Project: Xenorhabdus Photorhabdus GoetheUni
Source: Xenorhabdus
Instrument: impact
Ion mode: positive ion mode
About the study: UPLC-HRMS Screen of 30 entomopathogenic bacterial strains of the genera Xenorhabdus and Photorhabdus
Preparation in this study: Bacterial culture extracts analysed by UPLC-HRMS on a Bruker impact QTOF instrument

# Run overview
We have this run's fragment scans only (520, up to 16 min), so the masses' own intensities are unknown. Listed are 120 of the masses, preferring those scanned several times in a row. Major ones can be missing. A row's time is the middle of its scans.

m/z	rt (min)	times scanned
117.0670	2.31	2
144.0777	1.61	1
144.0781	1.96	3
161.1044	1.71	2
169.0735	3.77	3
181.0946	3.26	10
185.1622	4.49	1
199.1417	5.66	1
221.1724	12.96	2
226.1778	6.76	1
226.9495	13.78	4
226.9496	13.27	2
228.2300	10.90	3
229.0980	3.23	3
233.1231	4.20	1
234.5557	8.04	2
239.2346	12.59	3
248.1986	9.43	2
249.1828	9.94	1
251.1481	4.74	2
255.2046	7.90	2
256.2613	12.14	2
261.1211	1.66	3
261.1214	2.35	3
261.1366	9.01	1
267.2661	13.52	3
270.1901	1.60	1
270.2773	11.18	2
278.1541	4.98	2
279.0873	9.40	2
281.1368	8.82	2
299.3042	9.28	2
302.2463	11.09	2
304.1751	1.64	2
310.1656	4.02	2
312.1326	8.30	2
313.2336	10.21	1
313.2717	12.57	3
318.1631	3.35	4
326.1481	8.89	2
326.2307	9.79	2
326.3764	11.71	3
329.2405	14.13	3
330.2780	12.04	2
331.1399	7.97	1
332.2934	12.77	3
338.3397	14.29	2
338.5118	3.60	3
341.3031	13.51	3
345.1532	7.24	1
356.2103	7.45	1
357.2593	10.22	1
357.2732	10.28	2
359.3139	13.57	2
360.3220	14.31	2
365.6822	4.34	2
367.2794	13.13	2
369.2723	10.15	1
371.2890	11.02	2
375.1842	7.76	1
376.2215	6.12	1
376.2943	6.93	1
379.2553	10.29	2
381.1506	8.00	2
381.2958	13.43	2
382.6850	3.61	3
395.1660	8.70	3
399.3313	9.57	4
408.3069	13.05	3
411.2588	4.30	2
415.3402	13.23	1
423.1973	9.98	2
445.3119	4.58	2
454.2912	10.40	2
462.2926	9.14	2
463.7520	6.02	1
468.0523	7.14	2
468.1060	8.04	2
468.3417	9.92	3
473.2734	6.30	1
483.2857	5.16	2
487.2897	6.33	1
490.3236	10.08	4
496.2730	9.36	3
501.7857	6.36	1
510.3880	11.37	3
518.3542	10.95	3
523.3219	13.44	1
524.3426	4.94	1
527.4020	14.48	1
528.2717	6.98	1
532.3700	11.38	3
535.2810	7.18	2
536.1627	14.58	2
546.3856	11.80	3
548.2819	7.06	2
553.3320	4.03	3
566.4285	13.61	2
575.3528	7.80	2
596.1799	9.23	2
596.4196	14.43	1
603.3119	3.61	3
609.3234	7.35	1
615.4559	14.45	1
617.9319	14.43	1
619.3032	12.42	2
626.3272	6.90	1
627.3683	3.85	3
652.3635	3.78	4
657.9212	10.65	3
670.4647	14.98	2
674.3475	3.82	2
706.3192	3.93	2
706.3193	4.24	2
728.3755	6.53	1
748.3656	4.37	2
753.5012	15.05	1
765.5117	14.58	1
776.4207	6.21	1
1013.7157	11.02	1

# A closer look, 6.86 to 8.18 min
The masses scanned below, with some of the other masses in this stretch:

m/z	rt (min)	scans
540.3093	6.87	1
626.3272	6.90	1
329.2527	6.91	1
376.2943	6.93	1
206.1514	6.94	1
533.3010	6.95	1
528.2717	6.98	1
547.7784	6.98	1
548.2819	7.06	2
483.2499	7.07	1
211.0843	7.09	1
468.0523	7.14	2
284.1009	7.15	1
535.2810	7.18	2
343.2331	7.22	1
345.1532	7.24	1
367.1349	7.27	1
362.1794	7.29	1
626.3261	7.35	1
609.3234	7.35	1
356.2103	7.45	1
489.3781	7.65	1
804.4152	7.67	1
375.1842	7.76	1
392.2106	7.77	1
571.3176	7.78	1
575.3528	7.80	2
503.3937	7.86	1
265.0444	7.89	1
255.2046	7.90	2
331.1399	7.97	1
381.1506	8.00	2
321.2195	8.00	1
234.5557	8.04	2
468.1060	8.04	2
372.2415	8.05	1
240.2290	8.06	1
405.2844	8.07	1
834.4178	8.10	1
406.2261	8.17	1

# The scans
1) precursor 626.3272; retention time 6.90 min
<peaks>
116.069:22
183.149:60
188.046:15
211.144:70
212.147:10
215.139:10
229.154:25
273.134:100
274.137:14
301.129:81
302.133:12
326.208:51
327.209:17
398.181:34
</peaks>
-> Ion C31H44N7O7+, likely [M+H]+ of C31H43N7O7; structure open.
Annotated peaks: 398.181 C22H26N2O5+•; 326.208 C21H28NO2+; 273.134 C16H19NO3+•; 229.154 C11H21N2O3+; 188.046 C11H8O3+•; 116.069 C5H10NO2+

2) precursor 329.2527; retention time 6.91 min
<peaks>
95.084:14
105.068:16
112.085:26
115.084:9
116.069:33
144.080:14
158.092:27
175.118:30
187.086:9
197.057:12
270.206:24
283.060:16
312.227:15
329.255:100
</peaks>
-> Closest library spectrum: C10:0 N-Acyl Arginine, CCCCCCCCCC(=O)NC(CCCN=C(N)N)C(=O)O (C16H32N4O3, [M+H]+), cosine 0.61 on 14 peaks; too weak to name it. Ranked ion formulas (unconfirmed): C16H33N4O3+ 0.73. The first would be C16H32N4O3 as [M+H]+. Under C16H33N4O3+: peaks explained: 312.227 C16H30N3O3+, 144.080 C10H10N+, 116.069 C5H10NO2+, 95.084 C7H11+.

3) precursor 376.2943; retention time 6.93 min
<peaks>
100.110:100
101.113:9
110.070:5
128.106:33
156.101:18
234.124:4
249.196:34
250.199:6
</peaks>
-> Ion C22H38N3O2+, likely [M+H]+ of C22H37N3O2; structure open. Likely class: Carboxylic acids and derivatives.
Candidates for C22H37N3O2 [M+H]+, with the chance of each: CNC(CC(C)C)C(=O)N(C)C(CC(C)C)C(=O)NCCc1ccccc1 (in silico), p=15%; not listed, p=85%
Annotated peaks: 156.101 C8H14NO2+; 128.106 C7H14NO+; 110.070 C5H8N3+; 100.110 C6H14N+

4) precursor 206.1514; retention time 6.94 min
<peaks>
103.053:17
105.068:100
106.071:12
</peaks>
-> Composition C13H20NO+; not identified further.
Annotated peaks: 105.068 C8H9+; 103.053 C8H7+

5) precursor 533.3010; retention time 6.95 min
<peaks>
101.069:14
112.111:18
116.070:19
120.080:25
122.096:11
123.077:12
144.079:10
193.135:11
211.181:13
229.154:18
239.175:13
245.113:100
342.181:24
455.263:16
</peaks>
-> Small ions: 144.079 C10H10N+, 122.096 C8H12N+, 120.080 C8H10N+, 116.070 C5H10NO2+, 112.111 C7H14N+, 101.069 C4H9N2O+. Possible markers: 120.080 (phenylalanine immonium).

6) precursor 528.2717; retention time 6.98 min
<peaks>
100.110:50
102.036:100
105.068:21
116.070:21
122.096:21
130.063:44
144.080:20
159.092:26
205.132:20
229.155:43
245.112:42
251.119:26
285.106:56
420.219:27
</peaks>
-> Small ions: 144.080 C10H10N+, 116.070 C5H10NO2+, 105.068 C8H9+.

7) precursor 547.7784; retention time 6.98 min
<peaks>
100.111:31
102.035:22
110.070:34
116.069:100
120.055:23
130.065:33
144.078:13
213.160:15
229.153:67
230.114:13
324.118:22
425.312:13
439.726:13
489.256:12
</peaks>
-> Small ions: 130.065 C9H8N+, 116.069 C5H10NO2+, 110.070 C5H8N3+, 100.111 C6H14N+. Possible markers: 130.065 (indole methylene), 110.070 (histidine immonium).

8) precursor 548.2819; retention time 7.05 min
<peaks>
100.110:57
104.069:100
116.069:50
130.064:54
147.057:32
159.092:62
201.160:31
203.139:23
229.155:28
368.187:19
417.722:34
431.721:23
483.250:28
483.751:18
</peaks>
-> Small ions: 130.064 C9H8N+, 116.069 C5H10NO2+, 104.069 C4H10NO2+, 100.110 C6H14N+. Possible markers: 130.064 (indole methylene).

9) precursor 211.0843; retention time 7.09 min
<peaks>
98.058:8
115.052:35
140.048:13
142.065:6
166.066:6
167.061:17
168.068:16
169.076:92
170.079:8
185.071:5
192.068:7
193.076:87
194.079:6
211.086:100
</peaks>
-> Composition C13H11N2O+; not identified further. A better scan would help confirm this.

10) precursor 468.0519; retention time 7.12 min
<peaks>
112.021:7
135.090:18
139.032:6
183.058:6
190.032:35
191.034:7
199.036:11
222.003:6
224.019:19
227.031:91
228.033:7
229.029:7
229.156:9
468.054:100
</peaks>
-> Small ions: 135.090 C8H11N2+.

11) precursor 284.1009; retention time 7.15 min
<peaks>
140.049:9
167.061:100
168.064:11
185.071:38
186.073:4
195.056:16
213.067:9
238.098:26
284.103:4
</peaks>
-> Ion formula probably C15H14N3O3+. A better scan would help confirm this.

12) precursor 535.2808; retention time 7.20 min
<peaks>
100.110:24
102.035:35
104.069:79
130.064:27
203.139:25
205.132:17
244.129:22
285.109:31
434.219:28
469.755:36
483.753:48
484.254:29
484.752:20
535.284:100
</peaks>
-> Small ions: 130.064 C9H8N+, 104.069 C4H10NO2+. Possible markers: 130.064 (indole methylene).

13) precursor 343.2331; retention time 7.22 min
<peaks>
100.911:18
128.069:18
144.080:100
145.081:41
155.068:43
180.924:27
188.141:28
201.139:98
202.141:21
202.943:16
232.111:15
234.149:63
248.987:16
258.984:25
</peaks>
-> No confident match or formula.

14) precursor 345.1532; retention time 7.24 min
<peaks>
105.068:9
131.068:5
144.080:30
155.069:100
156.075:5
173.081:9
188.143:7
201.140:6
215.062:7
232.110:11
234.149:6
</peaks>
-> Composition C16H25O8+; not identified further. This ion alone may not settle the call.
Annotated peaks: 155.069 C8H11O3+; 105.068 C8H9+

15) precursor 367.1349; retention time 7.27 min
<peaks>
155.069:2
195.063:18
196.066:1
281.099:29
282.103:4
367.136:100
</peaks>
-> Small ions: 155.069 C8H11O3+.

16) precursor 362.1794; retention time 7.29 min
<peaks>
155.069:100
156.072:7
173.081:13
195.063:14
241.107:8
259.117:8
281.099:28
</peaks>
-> [M+NH4]+ of C16H24O8; best candidate, uncertain: CC1CC(=O)OC(C)CC(=O)OC(C)CC(=O)OC(C)CC(=O)O1. This ion alone may not settle the call.
Annotated peaks: 281.099 C14H17O6+; 259.117 C12H19O6+; 195.063 C10H11O4+; 173.081 C11H11NO+•; 155.069 C8H11O3+

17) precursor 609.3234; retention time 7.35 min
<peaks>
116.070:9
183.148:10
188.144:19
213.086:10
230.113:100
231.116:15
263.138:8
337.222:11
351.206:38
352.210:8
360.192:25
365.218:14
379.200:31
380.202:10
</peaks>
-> Small ions: 116.070 C5H10NO2+.

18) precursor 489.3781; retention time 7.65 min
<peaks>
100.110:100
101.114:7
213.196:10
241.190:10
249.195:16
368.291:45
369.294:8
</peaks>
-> Ion formula probably C28H49N4O3+. A better scan would help confirm this.
Annotated peaks: 368.291 C25H38NO+; 249.195 C15H25N2O+; 241.190 C13H25N2O2+; 100.110 C6H14N+

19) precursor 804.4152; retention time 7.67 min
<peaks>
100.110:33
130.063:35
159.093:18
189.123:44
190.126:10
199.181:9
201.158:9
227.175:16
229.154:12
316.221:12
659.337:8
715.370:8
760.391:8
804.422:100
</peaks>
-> Small ions: 130.063 C9H8N+. Possible markers: 130.063 (indole methylene).

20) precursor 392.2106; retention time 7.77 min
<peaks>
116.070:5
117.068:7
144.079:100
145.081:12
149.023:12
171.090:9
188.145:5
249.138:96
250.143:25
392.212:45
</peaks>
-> [M+H]+ of C24H26FN3O; best candidate, uncertain: Biriperone, O=C(CCCN1CCN2Cc3[nH]c4ccccc4c3CC2C1)c1ccc(F)cc1.
Candidates for C24H26FN3O [M+H]+, with the chance of each: Biriperone, O=C(CCCN1CCN2Cc3[nH]c4ccccc4c3CC2C1)c1ccc(F)cc1, p=56%; not listed, p=44%
Annotated peaks: 392.212 C24H27FN3O+ (precursor); 249.138 C14H18FN2O+; 171.090 C11H11N2+; 144.079 C10H10N+; 117.068 C9H9+

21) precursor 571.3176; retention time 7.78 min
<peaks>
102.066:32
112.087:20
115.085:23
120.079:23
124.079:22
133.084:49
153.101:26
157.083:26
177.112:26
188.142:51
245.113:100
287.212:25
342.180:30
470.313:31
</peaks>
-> Small ions: 115.085 C5H11N2O+.

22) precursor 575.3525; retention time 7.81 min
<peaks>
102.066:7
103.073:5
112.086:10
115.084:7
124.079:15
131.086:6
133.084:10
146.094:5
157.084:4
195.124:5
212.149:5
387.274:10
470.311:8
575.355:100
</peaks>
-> Unknown.

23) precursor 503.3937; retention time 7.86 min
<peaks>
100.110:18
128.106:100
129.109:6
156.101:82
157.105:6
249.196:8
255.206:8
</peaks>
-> [M+H]+ of C29H50N4O3; a weak lead is CNC(CC(C)C)C(=O)N(C)C(CC(C)C)C(=O)N(C)C(CC(C)C)C(=O)NCCc1ccccc1 or something close to it. Likely class: Carboxylic acids and derivatives.
Annotated peaks: 255.206 C14H27N2O2+; 156.101 C8H14NO2+; 128.106 C7H14NO+

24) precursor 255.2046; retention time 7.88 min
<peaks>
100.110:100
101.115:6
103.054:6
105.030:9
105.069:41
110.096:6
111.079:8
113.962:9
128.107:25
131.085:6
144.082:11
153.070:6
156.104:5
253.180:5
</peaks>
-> Small ions: 110.096 C7H12N+.

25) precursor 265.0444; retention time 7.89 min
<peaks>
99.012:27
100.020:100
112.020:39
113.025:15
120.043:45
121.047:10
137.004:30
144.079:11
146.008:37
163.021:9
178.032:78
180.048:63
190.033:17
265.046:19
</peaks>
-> Ion C12H13N2OS2+, likely [M+H]+ of C12H12N2OS2; structure open.

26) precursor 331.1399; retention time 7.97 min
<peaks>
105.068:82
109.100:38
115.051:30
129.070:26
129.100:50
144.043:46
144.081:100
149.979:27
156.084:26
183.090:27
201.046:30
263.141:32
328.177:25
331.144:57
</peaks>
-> Small ions: 129.070 C10H9+, 109.100 C8H13+, 105.068 C8H9+.

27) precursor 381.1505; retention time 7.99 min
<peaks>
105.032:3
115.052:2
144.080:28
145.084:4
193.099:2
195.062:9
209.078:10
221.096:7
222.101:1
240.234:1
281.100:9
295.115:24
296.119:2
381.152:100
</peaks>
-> Small ions: 144.080 C10H10N+, 115.052 C9H7+.

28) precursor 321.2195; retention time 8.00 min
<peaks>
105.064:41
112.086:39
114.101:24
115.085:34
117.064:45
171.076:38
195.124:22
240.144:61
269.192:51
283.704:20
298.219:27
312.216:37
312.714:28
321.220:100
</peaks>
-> Small ions: 117.064 C4H9N2O2+, 115.085 C5H11N2O+, 114.101 C5H12N3+, 112.086 C5H10N3+, 105.064 C3H9N2O2+.

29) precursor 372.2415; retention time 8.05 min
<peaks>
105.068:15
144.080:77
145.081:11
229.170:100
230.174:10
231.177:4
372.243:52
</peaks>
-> Small ions: 144.080 C10H10N+, 105.068 C8H9+.

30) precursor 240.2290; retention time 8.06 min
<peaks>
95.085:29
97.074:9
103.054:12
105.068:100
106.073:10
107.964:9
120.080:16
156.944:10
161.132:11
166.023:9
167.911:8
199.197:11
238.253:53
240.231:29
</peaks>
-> No confident match or formula.

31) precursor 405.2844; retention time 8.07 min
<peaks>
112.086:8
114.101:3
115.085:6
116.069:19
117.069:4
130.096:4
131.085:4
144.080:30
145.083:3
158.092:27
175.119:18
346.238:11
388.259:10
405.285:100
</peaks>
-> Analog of C10:0 N-Acyl Arginine (CCCCCCCCCC(=O)NC(CCCN=C(N)N)C(=O)O); mass difference +76.0313, +C6H4. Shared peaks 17, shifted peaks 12. Likely C22H36N4O3, observed as [M+H]+. The scaffold is a hypothesis.
Annotated peaks: 405.285 C22H37N4O3+ (precursor); 130.096 C5H12N3O+; 117.069 C9H9+; 116.069 C5H10NO2+; 115.085 C5H11N2O+; 114.101 C5H12N3+; 112.086 C5H10N3+

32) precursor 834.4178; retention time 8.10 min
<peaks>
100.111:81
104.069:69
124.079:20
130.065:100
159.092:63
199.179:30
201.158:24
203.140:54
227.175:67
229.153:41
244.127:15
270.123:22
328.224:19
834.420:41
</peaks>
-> Small ions: 130.065 C9H8N+, 100.111 C6H14N+. Possible markers: 130.065 (indole methylene).

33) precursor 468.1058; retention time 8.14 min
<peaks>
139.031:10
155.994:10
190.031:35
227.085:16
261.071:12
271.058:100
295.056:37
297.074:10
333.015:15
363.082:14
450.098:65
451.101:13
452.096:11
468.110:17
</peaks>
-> Ion formula probably C20H26N3O4S3+.
Candidates for C20H25N3O4S3 [M+H]+, with the chance of each: COC(=O)C1(C)CSC(CC(O)C2CSC(C3CSC(c4ccccc4O)=N3)N2)=N1 (in silico), p=11%; not listed, p=89%
Annotated peaks: 333.015 C15H13N2OS3+; 295.056 C10H19N2O2S3+; 227.085 C7H19N2O2S2+; 190.031 C10H8NOS+; 139.031 C6H7N2S+

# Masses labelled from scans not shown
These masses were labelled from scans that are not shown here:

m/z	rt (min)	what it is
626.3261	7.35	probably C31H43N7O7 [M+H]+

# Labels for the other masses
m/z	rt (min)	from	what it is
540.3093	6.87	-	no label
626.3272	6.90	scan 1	probably C31H43N7O7 [M+H]+
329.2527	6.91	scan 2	no label
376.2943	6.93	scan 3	probably C22H37N3O2 [M+H]+
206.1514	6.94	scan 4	C13H20NO+
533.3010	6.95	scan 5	no label
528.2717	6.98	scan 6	no label
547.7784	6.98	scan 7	no label
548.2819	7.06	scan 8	no label
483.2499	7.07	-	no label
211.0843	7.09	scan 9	probably C13H11N2O+
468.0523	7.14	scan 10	no label
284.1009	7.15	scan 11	tentatively C15H14N3O3+
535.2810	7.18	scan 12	no label
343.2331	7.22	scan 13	no label
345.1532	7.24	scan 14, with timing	probably [M+H]+ of the molecule that gives 362.1794 (tentatively CC1CC(=O)OC(C)CC(=O)OC(C)CC(=O)OC(C)CC(=O)O1)
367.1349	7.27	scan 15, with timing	probably [M+Na]+ of the molecule that gives 362.1794 (tentatively CC1CC(=O)OC(C)CC(=O)OC(C)CC(=O)OC(C)CC(=O)O1)
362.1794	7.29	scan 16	tentatively CC1CC(=O)OC(C)CC(=O)OC(C)CC(=O)OC(C)CC(=O)O1, C16H24O8 [M+NH4]+
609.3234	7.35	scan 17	no label
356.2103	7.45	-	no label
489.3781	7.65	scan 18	tentatively C28H49N4O3+
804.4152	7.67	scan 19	no label
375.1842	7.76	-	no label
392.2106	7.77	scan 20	tentatively Biriperone, C24H26FN3O [M+H]+
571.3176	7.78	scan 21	no label
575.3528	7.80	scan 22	no label
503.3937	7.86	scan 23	tentatively CNC(CC(C)C)C(=O)N(C)C(CC(C)C)C(=O)N(C)C(CC(C)C)C(=O)NCCc1ccccc1 or an isomer, C29H50N4O3 [M+H]+
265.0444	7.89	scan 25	probably C12H12N2OS2 [M+H]+
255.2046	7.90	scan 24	no label
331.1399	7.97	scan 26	no label
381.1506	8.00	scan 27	no label
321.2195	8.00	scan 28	no label
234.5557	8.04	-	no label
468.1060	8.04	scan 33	tentatively C20H26N3O4S3+
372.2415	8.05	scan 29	no label
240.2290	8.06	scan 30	no label
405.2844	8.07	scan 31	probably C22H36N4O3 [M+H]+
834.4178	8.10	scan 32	no label
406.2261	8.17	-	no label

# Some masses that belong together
- At 7.29 min, 3 masses probably come from one molecule, tentatively CC1CC(=O)OC(C)CC(=O)OC(C)CC(=O)OC(C)CC(=O)O1 (C16H24O8): 362.1794 [M+NH4]+, 345.1532 [M+H]+ and 367.1349 [M+Na]+.